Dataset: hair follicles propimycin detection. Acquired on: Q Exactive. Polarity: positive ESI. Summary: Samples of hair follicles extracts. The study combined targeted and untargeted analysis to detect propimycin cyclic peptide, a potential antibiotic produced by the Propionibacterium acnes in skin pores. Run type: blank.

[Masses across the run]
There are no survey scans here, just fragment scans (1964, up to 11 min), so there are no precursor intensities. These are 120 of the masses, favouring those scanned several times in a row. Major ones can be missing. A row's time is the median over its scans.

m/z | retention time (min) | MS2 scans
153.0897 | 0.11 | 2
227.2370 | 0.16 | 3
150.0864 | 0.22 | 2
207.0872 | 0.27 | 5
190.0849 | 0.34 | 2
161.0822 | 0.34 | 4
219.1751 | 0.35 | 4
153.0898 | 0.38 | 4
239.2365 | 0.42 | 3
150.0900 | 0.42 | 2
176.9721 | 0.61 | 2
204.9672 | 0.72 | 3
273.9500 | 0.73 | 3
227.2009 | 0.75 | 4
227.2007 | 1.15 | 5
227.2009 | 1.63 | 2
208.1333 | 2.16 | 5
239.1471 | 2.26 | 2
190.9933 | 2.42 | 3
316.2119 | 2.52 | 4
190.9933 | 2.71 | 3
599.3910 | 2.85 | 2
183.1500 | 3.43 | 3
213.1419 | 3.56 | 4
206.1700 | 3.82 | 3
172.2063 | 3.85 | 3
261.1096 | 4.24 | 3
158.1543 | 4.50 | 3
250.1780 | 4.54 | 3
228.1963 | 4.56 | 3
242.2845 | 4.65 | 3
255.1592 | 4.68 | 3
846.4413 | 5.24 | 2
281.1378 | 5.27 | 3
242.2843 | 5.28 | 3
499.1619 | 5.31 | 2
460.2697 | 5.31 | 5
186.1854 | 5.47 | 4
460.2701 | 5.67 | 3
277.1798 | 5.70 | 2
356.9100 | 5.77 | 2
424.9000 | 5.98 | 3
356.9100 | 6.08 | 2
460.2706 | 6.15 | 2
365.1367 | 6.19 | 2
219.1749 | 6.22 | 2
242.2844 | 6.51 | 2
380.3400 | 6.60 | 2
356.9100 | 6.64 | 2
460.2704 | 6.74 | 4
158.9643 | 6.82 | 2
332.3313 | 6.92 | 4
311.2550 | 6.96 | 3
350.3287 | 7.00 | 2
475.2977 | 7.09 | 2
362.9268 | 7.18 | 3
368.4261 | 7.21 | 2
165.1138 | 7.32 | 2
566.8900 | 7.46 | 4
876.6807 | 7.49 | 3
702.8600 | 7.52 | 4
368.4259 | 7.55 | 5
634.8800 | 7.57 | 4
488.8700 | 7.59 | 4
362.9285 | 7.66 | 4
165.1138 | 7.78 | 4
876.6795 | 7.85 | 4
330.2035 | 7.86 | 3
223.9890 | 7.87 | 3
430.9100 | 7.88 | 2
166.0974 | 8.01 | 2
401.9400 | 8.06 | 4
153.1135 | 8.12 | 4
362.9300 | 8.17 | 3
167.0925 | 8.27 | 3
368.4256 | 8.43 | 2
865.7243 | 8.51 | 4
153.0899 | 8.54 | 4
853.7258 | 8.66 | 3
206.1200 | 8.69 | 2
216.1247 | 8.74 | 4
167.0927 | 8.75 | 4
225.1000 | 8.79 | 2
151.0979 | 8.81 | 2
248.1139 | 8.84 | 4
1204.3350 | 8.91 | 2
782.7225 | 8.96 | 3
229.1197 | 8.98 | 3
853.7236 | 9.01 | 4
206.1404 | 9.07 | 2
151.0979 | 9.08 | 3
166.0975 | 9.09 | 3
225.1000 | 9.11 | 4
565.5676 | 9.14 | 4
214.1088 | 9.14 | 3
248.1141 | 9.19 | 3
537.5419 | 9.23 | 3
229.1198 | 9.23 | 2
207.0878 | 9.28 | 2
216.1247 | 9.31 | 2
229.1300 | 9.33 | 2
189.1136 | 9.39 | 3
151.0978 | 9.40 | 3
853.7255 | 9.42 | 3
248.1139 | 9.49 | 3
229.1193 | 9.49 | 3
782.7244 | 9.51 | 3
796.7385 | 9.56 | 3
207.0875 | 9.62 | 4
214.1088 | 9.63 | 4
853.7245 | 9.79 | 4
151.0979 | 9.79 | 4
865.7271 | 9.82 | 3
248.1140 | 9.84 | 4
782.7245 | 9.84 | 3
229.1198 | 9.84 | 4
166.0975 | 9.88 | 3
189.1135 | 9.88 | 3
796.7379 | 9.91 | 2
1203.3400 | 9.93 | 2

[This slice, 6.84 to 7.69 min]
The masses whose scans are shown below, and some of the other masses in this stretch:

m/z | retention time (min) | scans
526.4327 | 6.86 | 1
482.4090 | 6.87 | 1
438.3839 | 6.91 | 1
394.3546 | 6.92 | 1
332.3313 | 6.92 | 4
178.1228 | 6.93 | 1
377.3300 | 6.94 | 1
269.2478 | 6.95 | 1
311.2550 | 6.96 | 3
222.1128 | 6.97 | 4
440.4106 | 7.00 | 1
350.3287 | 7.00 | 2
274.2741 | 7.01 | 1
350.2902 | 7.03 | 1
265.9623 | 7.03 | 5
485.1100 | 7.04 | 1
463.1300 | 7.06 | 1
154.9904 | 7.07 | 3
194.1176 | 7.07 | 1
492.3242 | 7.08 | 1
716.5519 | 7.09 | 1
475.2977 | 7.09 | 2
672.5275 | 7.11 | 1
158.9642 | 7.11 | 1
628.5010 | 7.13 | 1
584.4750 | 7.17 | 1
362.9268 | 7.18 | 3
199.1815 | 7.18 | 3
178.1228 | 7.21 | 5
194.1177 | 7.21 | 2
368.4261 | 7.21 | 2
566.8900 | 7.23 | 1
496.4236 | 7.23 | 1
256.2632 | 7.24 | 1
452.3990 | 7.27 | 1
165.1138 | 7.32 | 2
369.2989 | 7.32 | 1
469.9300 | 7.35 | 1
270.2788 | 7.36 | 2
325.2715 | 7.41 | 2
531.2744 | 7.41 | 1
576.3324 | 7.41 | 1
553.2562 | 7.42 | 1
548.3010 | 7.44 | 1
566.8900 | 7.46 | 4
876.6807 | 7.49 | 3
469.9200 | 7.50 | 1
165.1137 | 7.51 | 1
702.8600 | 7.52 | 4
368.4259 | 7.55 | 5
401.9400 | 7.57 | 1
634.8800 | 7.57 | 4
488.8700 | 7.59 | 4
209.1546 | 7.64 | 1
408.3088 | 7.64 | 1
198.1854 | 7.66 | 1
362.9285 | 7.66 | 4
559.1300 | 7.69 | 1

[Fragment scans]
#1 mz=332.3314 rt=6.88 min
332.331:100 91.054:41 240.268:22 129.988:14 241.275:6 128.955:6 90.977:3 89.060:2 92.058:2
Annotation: [M]+ of C23H42N: Benzyl-dimethyl-tetradecylammonium, CCCCCCCCCCCCCC[N+](C)(C)Cc1ccccc1, or an isomer much like it. Confidence 0.92. Likely class: Benzene and substituted derivatives.
Annotated peaks:
332.331: C23H42N+ precursor
240.268: C16H34N+ loss of C7H8
91.054: C7H7+

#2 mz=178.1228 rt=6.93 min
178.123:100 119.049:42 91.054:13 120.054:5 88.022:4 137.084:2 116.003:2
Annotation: The ion is C11H16NO+. Confidence 0.96.
Annotated peaks:
178.123: C11H16NO+ precursor
119.049: C8H7O+ loss of C3H9N
91.054: C7H7+ loss of C4H9NO

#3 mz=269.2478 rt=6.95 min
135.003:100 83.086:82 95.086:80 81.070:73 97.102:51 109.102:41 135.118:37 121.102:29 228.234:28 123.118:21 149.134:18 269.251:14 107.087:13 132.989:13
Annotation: The ion is C17H33O2+. Confidence 1.00.
Annotated peaks:
269.251: C17H33O2+ precursor
135.118: C10H15+
123.118: C9H15+ loss of C8H18O2
121.102: C9H13+
109.102: C8H13+ loss of C9H20O2
107.087: C8H11+
97.102: C7H13+ loss of C10H20O2
95.086: C7H11+ loss of C10H22O2
83.086: C6H11+ loss of C11H22O2
81.070: C6H9+ loss of C11H24O2

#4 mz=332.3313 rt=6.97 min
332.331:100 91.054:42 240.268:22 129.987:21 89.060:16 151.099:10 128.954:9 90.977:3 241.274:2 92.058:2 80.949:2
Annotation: [M]+ of C23H42N: Benzyl-dimethyl-tetradecylammonium, CCCCCCCCCCCCCC[N+](C)(C)Cc1ccccc1, or an isomer much like it. Confidence 0.91.
Annotated peaks:
332.331: C23H42N+ precursor
240.268: C16H34N+ loss of C7H8
91.054: C7H7+

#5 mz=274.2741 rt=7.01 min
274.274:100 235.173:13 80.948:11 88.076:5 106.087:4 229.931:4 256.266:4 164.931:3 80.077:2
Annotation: The ion is C16H36NO2+.

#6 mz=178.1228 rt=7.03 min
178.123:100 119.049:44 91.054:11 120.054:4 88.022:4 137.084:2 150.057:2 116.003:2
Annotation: The ion is C11H16NO+. Confidence 0.96.
Annotated peaks:
178.123: C11H16NO+ precursor
119.049: C8H7O+ loss of C3H9N
91.054: C7H7+ loss of C4H9NO

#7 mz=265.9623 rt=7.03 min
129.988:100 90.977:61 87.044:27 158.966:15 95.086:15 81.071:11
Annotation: Reads as inorganic or metal-containing ion. Confidence 0.80.

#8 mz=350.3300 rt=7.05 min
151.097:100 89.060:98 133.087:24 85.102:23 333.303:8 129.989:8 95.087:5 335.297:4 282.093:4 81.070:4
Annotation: C19H44NO4+; most likely C19H40O4 as [M+NH4]+. No structure assigned. Confidence 0.92. Likely class: Organooxygen compounds.
Possible structures for C19H40O4 [M+NH4]+ (probability):
2-[2-(2-tridecoxyethoxy)ethoxy]ethanol, CCCCCCCCCCCCCOCCOCCOCCO (50%)
2-[2-(2-tridecan-2-yloxyethoxy)ethoxy]ethanol, CCCCCCCCCCCC(C)OCCOCCOCCO (9%)
none of these (41%)
Annotated peaks:
333.303: C19H41O4+ loss of NH3
151.097: C6H15O4+ loss of C13H29N
95.087: C7H11+
85.102: C6H13+
81.070: C6H9+

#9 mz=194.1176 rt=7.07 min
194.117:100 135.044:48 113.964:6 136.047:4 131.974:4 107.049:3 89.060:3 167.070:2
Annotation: The ion is C11H16NO2+. Confidence 0.99.
Annotated peaks:
194.117: C11H16NO2+ precursor
135.044: C8H7O2+ loss of C3H9N
107.049: C7H7O+ loss of C4H9NO

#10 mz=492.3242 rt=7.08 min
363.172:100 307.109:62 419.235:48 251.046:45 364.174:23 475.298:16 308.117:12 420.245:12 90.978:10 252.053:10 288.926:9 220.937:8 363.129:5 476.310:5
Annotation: [M+NH4]+ of C28H43O4P; best candidate, uncertain: bis(2,4-ditert-butylphenyl) hydrogen phosphate, CC(C)(C)c1ccc(OP(=O)(O)Oc2ccc(C(C)(C)C)cc2C(C)(C)C)c(C(C)(C)C)c1. Confidence 0.64. Likely class: Organic phosphoric acids and derivatives.
Possible structures for C28H43O4P [M+NH4]+ (probability):
bis(2,4-ditert-butylphenyl) hydrogen phosphate, CC(C)(C)c1ccc(OP(=O)(O)Oc2ccc(C(C)(C)C)cc2C(C)(C)C)c(C(C)(C)C)c1 (64%)
bis(2,6-ditert-butylphenyl) hydrogen phosphate, CC(C)(C)c1cccc(C(C)(C)C)c1OP(=O)(O)Oc1c(C(C)(C)C)cccc1C(C)(C)C (4%)
bis(3,5-ditert-butylphenyl) hydrogen phosphate, CC(C)(C)c1cc(OP(=O)(O)Oc2cc(C(C)(C)C)cc(C(C)(C)C)c2)cc(C(C)(C)C)c1 (3%)
none of these (29%)
Annotated peaks:
475.298: C28H44O4P+ loss of NH3
419.235: C24H36O4P+ loss of C4H11N
363.172: C20H28O4P+ loss of C8H19N
307.109: C16H20O4P+ loss of C12H27N

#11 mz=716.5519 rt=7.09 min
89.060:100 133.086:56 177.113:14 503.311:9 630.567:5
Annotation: C36H78NO12+; most likely C36H74O12 as [M+NH4]+. No structure assigned. Confidence 0.76. Likely class: Organooxygen compounds.
Possible structures for C36H74O12 [M+NH4]+ (probability):
CCCCCCCCCCCCCCOCCOCCOCCOCCOCCOCCOCCOCCOCCOCCOCCO (46%)
none of these (54%)
Annotated peaks:
503.311: C22H47O12+
177.113: C8H17O4+
133.086: C6H13O3+
89.060: C4H9O2+

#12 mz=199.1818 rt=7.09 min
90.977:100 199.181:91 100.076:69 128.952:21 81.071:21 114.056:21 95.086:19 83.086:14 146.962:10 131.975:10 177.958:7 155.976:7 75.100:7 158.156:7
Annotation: Low-mass fragments fit 158.156 C9H20NO+, 95.086 C7H11+, 83.086 C6H11+, 81.071 C6H9+. No confident formula. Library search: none.

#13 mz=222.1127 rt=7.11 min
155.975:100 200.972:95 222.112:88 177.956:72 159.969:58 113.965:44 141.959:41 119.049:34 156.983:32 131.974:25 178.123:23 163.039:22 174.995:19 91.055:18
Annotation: Tentative composition C12H16NO3+. The call may need more than this one scan. Some main peaks are unassigned, so the spectrum may be mixed.

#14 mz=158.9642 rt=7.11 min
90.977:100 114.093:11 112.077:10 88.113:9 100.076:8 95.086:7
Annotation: No confident formula. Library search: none.

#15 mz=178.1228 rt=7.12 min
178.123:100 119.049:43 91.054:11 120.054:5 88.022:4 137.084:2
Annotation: The ion is C11H16NO+. Confidence 1.00.
Annotated peaks:
178.123: C11H16NO+ precursor
119.049: C8H7O+ loss of C3H9N
91.054: C7H7+ loss of C4H9NO

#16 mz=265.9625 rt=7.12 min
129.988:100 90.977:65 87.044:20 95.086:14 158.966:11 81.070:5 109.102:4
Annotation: Reads as inorganic or metal-containing ion. Confidence 0.80.

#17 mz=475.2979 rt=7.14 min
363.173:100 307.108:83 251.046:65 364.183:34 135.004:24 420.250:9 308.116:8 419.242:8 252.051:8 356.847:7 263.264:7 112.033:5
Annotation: Appears at about the same time as scan 10, and together they fit one molecule, C28H43O4P, as [M+NH4]+ there and [M+H]+ here. So this ion is probably C28H44O4P+.
Annotated peaks:
363.173: C20H28O4P+ loss of C8H16
307.108: C16H20O4P+ loss of C12H24

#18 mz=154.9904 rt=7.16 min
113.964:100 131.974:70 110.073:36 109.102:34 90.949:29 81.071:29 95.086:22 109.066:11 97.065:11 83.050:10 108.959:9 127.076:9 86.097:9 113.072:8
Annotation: Likely iron adduct ion: FeC4H7N2O+. Confidence 0.92.

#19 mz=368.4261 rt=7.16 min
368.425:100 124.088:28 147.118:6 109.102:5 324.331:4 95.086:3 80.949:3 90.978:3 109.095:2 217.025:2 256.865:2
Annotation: Low-mass fragments fit 109.102 C8H13+, 95.086 C7H11+. No confident formula. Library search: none.

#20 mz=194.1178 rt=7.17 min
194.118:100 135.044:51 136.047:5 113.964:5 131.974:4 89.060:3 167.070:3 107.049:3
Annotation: The ion is C11H16NO2+. Confidence 0.99.
Annotated peaks:
194.118: C11H16NO2+ precursor
135.044: C8H7O2+ loss of C3H9N
107.049: C7H7O+ loss of C4H9NO

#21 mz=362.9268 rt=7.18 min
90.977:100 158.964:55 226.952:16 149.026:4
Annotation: Reads as salt cluster ion. Confidence 0.94.

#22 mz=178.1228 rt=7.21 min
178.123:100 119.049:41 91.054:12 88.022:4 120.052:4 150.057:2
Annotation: The ion is C11H16NO+. Confidence 1.00.
Annotated peaks:
178.123: C11H16NO+ precursor
119.049: C8H7O+ loss of C3H9N
91.054: C7H7+ loss of C4H9NO

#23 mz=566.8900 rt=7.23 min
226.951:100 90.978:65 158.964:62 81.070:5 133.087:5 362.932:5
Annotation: Reads as salt cluster ion. Confidence 0.80.

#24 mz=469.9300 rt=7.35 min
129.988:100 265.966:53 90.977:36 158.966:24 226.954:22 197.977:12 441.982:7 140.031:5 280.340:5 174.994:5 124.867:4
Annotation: Reads as inorganic or metal-containing ion. Confidence 0.80.

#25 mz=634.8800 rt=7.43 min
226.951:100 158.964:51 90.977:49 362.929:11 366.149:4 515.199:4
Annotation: Reads as salt cluster ion. Confidence 0.80.

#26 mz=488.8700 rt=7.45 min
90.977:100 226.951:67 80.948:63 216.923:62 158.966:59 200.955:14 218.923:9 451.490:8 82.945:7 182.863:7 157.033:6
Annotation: Reads as inorganic or metal-containing ion. Confidence 0.80.

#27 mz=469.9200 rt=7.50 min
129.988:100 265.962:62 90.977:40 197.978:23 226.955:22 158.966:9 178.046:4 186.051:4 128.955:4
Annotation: Reads as inorganic or metal-containing ion. Confidence 0.80.

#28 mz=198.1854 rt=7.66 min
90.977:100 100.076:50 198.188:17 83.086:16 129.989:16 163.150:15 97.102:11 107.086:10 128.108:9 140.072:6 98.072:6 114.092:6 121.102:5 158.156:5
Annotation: Tentative composition C12H24NO+. Some main peaks are unassigned, so the spectrum may be mixed.

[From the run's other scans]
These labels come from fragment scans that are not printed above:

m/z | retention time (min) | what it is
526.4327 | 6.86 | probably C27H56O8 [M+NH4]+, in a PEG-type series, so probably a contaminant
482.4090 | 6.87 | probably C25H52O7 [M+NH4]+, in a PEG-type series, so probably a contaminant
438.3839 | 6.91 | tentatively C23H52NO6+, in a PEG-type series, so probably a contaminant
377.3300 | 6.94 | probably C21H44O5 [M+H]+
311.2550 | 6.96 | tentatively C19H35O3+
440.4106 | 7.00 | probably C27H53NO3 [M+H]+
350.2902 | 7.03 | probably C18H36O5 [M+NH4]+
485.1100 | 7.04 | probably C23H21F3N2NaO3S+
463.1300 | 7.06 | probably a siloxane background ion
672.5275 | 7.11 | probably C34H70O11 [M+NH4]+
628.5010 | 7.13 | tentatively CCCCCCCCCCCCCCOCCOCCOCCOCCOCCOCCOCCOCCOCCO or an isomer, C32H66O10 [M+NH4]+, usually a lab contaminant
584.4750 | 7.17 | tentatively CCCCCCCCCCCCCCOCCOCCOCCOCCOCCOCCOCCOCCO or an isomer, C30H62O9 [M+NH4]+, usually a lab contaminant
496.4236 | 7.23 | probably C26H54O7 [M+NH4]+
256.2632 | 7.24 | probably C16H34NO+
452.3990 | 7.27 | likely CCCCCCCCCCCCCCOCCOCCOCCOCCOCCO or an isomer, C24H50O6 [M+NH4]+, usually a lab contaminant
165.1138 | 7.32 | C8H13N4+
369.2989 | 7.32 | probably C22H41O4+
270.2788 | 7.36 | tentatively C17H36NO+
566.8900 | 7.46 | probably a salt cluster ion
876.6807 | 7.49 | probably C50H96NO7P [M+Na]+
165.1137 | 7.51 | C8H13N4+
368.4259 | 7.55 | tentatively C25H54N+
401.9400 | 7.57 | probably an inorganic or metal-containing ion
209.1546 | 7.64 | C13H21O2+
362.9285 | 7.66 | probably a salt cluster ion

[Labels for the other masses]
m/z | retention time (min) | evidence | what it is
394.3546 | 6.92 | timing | probably [M+NH4]+ of the molecule that gives 377.3300 (C21H44O5)
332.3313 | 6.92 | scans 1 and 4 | Benzyl-dimethyl-tetradecylammonium or an isomer, C23H42N [M]+, usually a lab contaminant
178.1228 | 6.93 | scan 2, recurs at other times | C11H16NO+ (perhaps background, or a peak's tail)
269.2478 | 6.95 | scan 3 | C17H33O2+
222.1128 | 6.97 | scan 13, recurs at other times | tentatively C12H16NO3+ (the spectrum may be mixed) (perhaps background, or a peak's tail)
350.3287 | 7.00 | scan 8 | probably C19H40O4 [M+NH4]+, in a PEG-type series, so probably a contaminant
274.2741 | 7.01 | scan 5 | probably C16H36NO2+
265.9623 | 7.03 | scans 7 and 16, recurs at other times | probably an inorganic or metal-containing ion (perhaps background, or a peak's tail)
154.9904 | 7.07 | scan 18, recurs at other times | probably an iron adduct ion (perhaps background, or a peak's tail)
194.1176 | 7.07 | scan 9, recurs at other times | C11H16NO2+ (perhaps background, or a peak's tail)
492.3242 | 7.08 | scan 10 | tentatively bis(2,4-ditert-butylphenyl) hydrogen phosphate, C28H43O4P [M+NH4]+, usually a lab contaminant
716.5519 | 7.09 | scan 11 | probably C36H74O12 [M+NH4]+
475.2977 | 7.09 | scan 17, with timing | probably [M+H]+ of the molecule that gives 492.3242 (C28H43O4P), usually a lab contaminant
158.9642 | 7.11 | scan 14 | unassigned
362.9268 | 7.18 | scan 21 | probably a salt cluster ion
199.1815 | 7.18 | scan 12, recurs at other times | unassigned (perhaps background, or a peak's tail)
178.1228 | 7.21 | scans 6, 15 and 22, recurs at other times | C11H16NO+ (perhaps background, or a peak's tail)
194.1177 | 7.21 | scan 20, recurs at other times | C11H16NO2+ (perhaps background, or a peak's tail)
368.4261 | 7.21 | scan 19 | unassigned
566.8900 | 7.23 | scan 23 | probably a salt cluster ion
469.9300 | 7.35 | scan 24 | probably an inorganic or metal-containing ion
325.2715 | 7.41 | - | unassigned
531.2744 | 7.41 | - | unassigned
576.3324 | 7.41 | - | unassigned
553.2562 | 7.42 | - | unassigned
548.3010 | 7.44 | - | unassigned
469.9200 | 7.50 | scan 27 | probably an inorganic or metal-containing ion
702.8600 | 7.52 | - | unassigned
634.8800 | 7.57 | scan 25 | probably a salt cluster ion
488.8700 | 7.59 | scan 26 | probably an inorganic or metal-containing ion
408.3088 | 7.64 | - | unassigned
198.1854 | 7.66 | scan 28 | tentatively C12H24NO+ (the spectrum may be mixed)
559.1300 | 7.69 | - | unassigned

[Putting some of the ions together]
- At 6.94 min, 2 masses probably come from one molecule, C21H44O5: 377.3300 [M+H]+ and 394.3546 [M+NH4]+.
- At 7.08 min, 2 masses probably come from one molecule, tentatively bis(2,4-ditert-butylphenyl) hydrogen phosphate (C28H43O4P), usually a lab contaminant: 492.3242 [M+NH4]+ and 475.2977 [M+H]+.